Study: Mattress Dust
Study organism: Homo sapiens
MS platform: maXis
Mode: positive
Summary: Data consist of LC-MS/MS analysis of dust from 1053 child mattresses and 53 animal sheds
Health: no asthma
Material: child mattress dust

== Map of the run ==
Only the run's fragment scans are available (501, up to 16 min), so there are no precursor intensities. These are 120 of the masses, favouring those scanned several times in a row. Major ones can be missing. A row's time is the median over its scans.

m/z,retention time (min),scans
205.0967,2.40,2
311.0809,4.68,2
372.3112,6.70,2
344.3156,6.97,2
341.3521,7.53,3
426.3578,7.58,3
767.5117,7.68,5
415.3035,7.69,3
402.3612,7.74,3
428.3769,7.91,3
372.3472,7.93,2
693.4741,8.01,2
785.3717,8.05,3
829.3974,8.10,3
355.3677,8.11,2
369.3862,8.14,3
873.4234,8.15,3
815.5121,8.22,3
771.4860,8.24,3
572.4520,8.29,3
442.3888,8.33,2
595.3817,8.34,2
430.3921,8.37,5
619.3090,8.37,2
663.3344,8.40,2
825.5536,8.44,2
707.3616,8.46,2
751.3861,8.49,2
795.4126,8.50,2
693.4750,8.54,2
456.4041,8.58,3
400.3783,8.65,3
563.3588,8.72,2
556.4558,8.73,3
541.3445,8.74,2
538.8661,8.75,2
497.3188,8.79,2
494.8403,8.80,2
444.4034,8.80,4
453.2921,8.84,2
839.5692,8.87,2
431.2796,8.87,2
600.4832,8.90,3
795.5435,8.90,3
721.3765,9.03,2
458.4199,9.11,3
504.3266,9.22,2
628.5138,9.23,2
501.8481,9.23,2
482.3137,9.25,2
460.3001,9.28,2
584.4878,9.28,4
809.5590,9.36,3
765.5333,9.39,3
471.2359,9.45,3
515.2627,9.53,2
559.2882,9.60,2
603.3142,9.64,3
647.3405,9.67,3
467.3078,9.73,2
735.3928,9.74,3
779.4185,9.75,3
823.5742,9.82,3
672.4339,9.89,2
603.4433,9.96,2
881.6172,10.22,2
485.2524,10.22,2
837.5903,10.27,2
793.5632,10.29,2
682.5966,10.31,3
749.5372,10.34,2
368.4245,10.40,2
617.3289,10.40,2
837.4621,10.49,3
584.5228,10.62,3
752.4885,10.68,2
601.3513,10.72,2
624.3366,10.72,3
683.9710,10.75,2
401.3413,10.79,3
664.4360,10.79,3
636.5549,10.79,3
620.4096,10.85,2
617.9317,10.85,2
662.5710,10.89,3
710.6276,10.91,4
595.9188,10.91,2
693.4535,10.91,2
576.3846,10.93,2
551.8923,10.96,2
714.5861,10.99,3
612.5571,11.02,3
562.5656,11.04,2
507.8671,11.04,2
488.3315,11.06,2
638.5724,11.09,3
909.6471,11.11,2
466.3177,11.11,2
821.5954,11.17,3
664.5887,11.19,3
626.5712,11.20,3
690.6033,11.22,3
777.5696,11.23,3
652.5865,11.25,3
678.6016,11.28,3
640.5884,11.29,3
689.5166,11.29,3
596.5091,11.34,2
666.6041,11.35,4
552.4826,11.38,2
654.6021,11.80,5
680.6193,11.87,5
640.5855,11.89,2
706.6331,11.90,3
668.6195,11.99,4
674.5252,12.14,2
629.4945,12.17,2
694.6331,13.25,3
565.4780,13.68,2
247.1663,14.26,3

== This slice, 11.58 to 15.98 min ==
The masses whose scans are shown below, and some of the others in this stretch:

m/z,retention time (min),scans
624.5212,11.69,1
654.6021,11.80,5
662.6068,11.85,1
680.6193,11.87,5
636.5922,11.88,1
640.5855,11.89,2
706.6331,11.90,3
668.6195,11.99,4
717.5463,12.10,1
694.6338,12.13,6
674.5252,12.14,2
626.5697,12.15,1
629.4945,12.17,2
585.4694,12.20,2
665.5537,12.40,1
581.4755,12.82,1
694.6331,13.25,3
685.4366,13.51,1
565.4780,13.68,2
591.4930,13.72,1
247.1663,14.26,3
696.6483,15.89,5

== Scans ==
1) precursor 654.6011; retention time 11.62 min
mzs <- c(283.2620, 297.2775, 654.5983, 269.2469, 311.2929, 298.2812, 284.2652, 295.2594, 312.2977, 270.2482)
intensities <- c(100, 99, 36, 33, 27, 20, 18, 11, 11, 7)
Tentative composition C40H80NO5+.
Assigned peaks:
- m/z 269.2469 C17H33O2+
- m/z 283.2620 C18H35O2+
- m/z 297.2775 C19H37O2+
- m/z 311.2929 C20H39O2+
- m/z 654.5983 C40H80NO5+ (precursor)

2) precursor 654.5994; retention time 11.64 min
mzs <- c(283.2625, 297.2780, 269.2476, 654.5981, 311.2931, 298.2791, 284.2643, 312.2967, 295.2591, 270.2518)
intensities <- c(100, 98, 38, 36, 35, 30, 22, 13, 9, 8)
Tentative composition C40H80NO5+.
Assigned peaks:
- m/z 269.2476 C17H33O2+
- m/z 283.2625 C18H35O2+
- m/z 297.2780 C19H37O2+
- m/z 311.2931 C20H39O2+
- m/z 654.5981 C40H80NO5+ (precursor)

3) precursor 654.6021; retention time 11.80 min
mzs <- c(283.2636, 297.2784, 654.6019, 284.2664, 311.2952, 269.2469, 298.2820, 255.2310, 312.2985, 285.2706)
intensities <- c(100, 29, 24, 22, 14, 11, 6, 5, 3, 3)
Tentative composition C40H80NO5+.
Assigned peaks:
- m/z 255.2310 C16H31O2+
- m/z 269.2469 C17H33O2+
- m/z 283.2636 C18H35O2+
- m/z 297.2784 C19H37O2+
- m/z 311.2952 C20H39O2+
- m/z 654.6019 C40H80NO5+ (precursor)

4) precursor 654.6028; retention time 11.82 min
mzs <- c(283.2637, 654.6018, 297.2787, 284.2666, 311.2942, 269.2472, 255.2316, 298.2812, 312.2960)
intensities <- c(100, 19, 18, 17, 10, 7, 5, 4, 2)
Tentative composition C40H80NO5+.
Assigned peaks:
- m/z 255.2316 C16H31O2+
- m/z 269.2472 C17H33O2+
- m/z 283.2637 C18H35O2+
- m/z 297.2787 C19H37O2+
- m/z 311.2942 C20H39O2+
- m/z 654.6018 C40H80NO5+ (precursor)

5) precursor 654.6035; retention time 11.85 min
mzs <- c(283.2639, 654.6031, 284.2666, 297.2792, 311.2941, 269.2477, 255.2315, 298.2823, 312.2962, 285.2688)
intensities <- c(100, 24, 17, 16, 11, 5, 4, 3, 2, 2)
Tentative composition C40H80NO5+.
Assigned peaks:
- m/z 255.2315 C16H31O2+
- m/z 269.2477 C17H33O2+
- m/z 283.2639 C18H35O2+
- m/z 297.2792 C19H37O2+
- m/z 311.2941 C20H39O2+
- m/z 654.6031 C40H80NO5+ (precursor)

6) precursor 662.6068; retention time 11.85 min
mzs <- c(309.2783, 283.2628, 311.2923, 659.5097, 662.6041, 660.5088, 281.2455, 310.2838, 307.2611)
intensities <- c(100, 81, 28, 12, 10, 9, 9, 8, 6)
Tentatively dimethyl-bis[2-[(Z)-octadec-9-enoyl]oxyethyl]azanium, CCCCCCCCC=CCCCCCCCC(=O)OCC[N+](C)(C)CCOC(=O)CCCCCCCC=CCCCCCCCC or a related isomer (C42H80NO4, [M]+). This scan alone may not settle the call.
Assigned peaks:
- m/z 281.2455 C18H33O2+
- m/z 283.2628 C18H35O2+
- m/z 307.2611 C20H35O2+
- m/z 309.2783 C20H37O2+
- m/z 311.2923 C20H39O2+
- m/z 662.6041 C42H80NO4+ (precursor)

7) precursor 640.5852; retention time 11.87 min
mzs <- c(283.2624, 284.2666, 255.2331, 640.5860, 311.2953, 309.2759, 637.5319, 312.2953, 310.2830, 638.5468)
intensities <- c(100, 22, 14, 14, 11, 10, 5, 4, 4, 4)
Tentative composition C39H78NO5+.
Assigned peaks:
- m/z 255.2331 C16H31O2+
- m/z 283.2624 C18H35O2+
- m/z 309.2759 C20H37O2+
- m/z 311.2953 C20H39O2+
- m/z 640.5860 C39H78NO5+ (precursor)

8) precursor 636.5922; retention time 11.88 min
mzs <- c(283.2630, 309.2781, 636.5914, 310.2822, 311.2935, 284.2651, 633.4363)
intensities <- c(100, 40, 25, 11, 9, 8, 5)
Likely formula C40H78NO4 ([M]+, ion C40H78NO4+).
Assigned peaks:
- m/z 283.2630 C18H35O2+
- m/z 309.2781 C20H37O2+
- m/z 311.2935 C20H39O2+
- m/z 636.5914 C40H78NO4+ (precursor)
Chance of each structure for C40H78NO4 [M]+:
- CCCCCCCCC=CCCCCCCCC(=O)OCC[N+](C)(C)CCOC(=O)CCCCCCCCCCCCCCC (in silico) (0.21)
- other (0.79)

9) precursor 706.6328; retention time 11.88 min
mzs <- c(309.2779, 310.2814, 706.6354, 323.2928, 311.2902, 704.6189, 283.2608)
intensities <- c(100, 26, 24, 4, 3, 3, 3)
Likely formula C44H84NO5 ([M]+, ion C44H84NO5+).
Assigned peaks:
- m/z 309.2779 C20H37O2+
- m/z 706.6354 C44H84NO5+ (precursor)
Chance of each structure for C44H84NO5 [M]+:
- CCCCCCCCC=CCCCCCCCC(=O)OCC[N+](C)(CCOC(=O)CCCCCCCC=CCCCCCCCC)CC(C)O (0.09)
- CCCCCCCCC=CCCCCCCCC(=O)OCC[N+](C)(CCOC)CCOC(=O)CCCCCCCC=CCCCCCCCC (in silico) (0.04)
- CCCCCCCCC=CCCCCCCCC(=O)OCC[N+](C)(CCCO)CCOC(=O)CCCCCCCC=CCCCCCCCC (in silico) (0.04)
- other (0.83)

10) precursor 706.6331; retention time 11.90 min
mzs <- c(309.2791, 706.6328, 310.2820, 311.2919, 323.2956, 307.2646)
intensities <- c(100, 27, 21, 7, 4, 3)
Likely formula C44H84NO5 ([M]+, ion C44H84NO5+).
Assigned peaks:
- m/z 309.2791 C20H37O2+
- m/z 311.2919 C20H39O2+
- m/z 706.6328 C44H84NO5+ (precursor)
Chance of each structure for C44H84NO5 [M]+:
- CCCCCCCCC=CCCCCCCCC(=O)OCC[N+](C)(CCOC(=O)CCCCCCCC=CCCCCCCCC)CC(C)O (0.09)
- CCCCCCCCC=CCCCCCCCC(=O)OCC[N+](C)(CCOC)CCOC(=O)CCCCCCCC=CCCCCCCCC (in silico) (0.04)
- CCCCCCCCC=CCCCCCCCC(=O)OCC[N+](C)(CCCO)CCOC(=O)CCCCCCCC=CCCCCCCCC (in silico) (0.04)
- other (0.83)

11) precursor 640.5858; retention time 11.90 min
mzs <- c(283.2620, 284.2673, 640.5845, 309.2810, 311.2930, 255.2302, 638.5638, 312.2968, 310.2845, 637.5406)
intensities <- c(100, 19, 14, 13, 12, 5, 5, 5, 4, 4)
Tentative composition C39H78NO5+.
Assigned peaks:
- m/z 255.2302 C16H31O2+
- m/z 283.2620 C18H35O2+
- m/z 309.2810 C20H37O2+
- m/z 311.2930 C20H39O2+
- m/z 640.5845 C39H78NO5+ (precursor)

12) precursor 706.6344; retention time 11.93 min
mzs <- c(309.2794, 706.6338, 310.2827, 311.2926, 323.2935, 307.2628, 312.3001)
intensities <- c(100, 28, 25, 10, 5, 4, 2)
Likely formula C44H84NO5 ([M]+, ion C44H84NO5+).
Assigned peaks:
- m/z 307.2628 C20H35O2+
- m/z 309.2794 C20H37O2+
- m/z 311.2926 C20H39O2+
- m/z 323.2935 C21H39O2+
- m/z 706.6338 C44H84NO5+ (precursor)
Chance of each structure for C44H84NO5 [M]+:
- CCCCCCCCC=CCCCCCCCC(=O)OCC[N+](C)(CCOC(=O)CCCCCCCC=CCCCCCCCC)CC(C)O (0.09)
- CCCCCCCCC=CCCCCCCCC(=O)OCC[N+](C)(CCOC)CCOC(=O)CCCCCCCC=CCCCCCCCC (in silico) (0.04)
- CCCCCCCCC=CCCCCCCCC(=O)OCC[N+](C)(CCCO)CCOC(=O)CCCCCCCC=CCCCCCCCC (in silico) (0.04)
- other (0.83)

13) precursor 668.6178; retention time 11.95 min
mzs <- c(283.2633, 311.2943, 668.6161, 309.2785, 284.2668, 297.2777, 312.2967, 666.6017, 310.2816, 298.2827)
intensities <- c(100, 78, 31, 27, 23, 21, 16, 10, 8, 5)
Tentative composition C41H82NO5+.
Assigned peaks:
- m/z 283.2633 C18H35O2+
- m/z 297.2777 C19H37O2+
- m/z 309.2785 C20H37O2+
- m/z 311.2943 C20H39O2+
- m/z 668.6161 C41H82NO5+ (precursor)

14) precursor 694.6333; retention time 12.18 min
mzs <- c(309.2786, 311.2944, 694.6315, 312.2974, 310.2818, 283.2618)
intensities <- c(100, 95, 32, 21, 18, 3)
Tentative composition C43H84NO5+.
Assigned peaks:
- m/z 309.2786 C20H37O2+
- m/z 311.2944 C20H39O2+
- m/z 694.6315 C43H84NO5+ (precursor)
Chance of each structure for C43H84NO5 [M]+:
- CCCCCCCCC=CCCCCCCCC(=O)OCC[N+](C)(CCO)CCOC(=O)CCCCCCCCCCCCCCCCC (0.48)
- other (0.52)

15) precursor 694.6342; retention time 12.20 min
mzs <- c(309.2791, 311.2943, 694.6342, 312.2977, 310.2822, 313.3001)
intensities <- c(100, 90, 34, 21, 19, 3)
Tentative composition C43H84NO5+.
Assigned peaks:
- m/z 309.2791 C20H37O2+
- m/z 311.2943 C20H39O2+
- m/z 694.6342 C43H84NO5+ (precursor)

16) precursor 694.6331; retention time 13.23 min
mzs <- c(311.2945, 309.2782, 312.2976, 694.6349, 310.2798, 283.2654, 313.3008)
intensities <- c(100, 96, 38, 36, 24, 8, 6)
Tentative composition C43H84NO5+.
Assigned peaks:
- m/z 283.2654 C18H35O2+
- m/z 309.2782 C20H37O2+
- m/z 311.2945 C20H39O2+
- m/z 694.6349 C43H84NO5+ (precursor)
Chance of each structure for C43H84NO5 [M]+:
- CCCCCCCCC=CCCCCCCCC(=O)OCC[N+](C)(CCO)CCOC(=O)CCCCCCCCCCCCCCCCC (0.48)
- other (0.52)

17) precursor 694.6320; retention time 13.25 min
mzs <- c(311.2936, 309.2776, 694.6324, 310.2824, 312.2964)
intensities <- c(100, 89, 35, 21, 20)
Tentative composition C43H84NO5+.
Assigned peaks:
- m/z 309.2776 C20H37O2+
- m/z 311.2936 C20H39O2+
- m/z 694.6324 C43H84NO5+ (precursor)
Chance of each structure for C43H84NO5 [M]+:
- CCCCCCCCC=CCCCCCCCC(=O)OCC[N+](C)(CCO)CCOC(=O)CCCCCCCCCCCCCCCCC (0.48)
- other (0.52)

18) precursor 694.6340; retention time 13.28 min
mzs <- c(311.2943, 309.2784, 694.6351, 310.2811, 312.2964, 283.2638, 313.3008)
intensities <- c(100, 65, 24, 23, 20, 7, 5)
Tentative composition C43H84NO5+.
Assigned peaks:
- m/z 283.2638 C18H35O2+
- m/z 309.2784 C20H37O2+
- m/z 311.2943 C20H39O2+
- m/z 694.6351 C43H84NO5+ (precursor)
Chance of each structure for C43H84NO5 [M]+:
- CCCCCCCCC=CCCCCCCCC(=O)OCC[N+](C)(CCO)CCOC(=O)CCCCCCCCCCCCCCCCC (0.48)
- other (0.52)

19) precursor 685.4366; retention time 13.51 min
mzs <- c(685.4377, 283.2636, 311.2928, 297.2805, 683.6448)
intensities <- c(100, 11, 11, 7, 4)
Tentative composition C42H63NaO4P+. This ion alone may not settle the call.

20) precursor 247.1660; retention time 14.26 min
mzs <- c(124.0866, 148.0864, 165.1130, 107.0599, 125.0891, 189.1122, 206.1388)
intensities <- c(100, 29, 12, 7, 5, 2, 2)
Tentative composition C12H19N6+.
Assigned peaks:
- m/z 107.0599 C6H7N2+
- m/z 124.0866 C6H10N3+
- m/z 148.0864 C8H10N3+ (loss of C4H9N3)
- m/z 165.1130 C8H13N4+ (loss of C4H6N2)

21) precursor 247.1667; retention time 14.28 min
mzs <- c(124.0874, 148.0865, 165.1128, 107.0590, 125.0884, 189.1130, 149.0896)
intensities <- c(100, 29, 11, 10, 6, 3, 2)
Tentative composition C12H19N6+.
Assigned peaks:
- m/z 107.0590 C6H7N2+
- m/z 124.0874 C6H10N3+
- m/z 148.0865 C8H10N3+ (loss of C4H9N3)
- m/z 165.1128 C8H13N4+ (loss of C4H6N2)

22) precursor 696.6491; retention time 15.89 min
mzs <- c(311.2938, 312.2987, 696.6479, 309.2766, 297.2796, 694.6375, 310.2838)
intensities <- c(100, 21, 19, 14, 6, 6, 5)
Tentative composition C43H86NO5+.
Assigned peaks:
- m/z 297.2796 C19H37O2+
- m/z 309.2766 C20H37O2+
- m/z 311.2938 C20H39O2+
- m/z 696.6479 C43H86NO5+ (precursor)
Chance of each structure for C43H86NO5 [M]+:
- 2-hydroxyethyl-methyl-bis(2-octadecanoyloxyethyl)azanium, CCCCCCCCCCCCCCCCCC(=O)OCC[N+](C)(CCO)CCOC(=O)CCCCCCCCCCCCCCCCC (0.47)
- other (0.53)

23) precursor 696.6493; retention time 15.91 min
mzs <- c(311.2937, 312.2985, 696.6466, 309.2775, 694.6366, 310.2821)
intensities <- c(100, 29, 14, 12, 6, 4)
Tentative composition C43H86NO5+.
Assigned peaks:
- m/z 309.2775 C20H37O2+
- m/z 311.2937 C20H39O2+
- m/z 696.6466 C43H86NO5+ (precursor)
Chance of each structure for C43H86NO5 [M]+:
- 2-hydroxyethyl-methyl-bis(2-octadecanoyloxyethyl)azanium, CCCCCCCCCCCCCCCCCC(=O)OCC[N+](C)(CCO)CCOC(=O)CCCCCCCCCCCCCCCCC (0.47)
- other (0.53)

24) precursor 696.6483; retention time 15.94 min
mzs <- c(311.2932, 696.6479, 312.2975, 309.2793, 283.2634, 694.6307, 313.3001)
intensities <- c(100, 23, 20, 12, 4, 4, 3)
Tentative composition C43H86NO5+.
Assigned peaks:
- m/z 283.2634 C18H35O2+
- m/z 309.2793 C20H37O2+
- m/z 311.2932 C20H39O2+
- m/z 696.6479 C43H86NO5+ (precursor)
Chance of each structure for C43H86NO5 [M]+:
- 2-hydroxyethyl-methyl-bis(2-octadecanoyloxyethyl)azanium, CCCCCCCCCCCCCCCCCC(=O)OCC[N+](C)(CCO)CCOC(=O)CCCCCCCCCCCCCCCCC (0.47)
- other (0.53)

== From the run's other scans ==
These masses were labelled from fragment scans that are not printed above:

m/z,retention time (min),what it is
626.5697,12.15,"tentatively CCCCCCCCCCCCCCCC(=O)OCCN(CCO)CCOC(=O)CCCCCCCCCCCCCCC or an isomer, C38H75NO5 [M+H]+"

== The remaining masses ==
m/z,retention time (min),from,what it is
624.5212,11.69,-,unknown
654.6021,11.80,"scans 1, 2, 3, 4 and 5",tentatively C40H80NO5+
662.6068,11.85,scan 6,"tentatively dimethyl-bis[2-[(Z)-octadec-9-enoyl]oxyethyl]azanium or an isomer, C42H80NO4 [M]+, usually a lab contaminant"
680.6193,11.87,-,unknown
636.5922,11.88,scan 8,probably C40H78NO4 [M]+
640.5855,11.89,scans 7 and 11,tentatively C39H78NO5+
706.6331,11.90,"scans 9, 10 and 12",probably C44H84NO5 [M]+
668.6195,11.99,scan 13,tentatively C41H82NO5+
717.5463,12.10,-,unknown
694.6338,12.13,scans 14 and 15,tentatively C43H84NO5+
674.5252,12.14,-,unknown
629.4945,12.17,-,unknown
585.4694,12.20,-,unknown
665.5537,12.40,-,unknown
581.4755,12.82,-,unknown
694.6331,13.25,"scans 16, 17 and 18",tentatively C43H84NO5+
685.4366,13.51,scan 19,tentatively C42H63NaO4P+
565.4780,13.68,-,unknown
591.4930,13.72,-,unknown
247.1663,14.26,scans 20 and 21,tentatively C12H19N6+
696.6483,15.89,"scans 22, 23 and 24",tentatively C43H86NO5+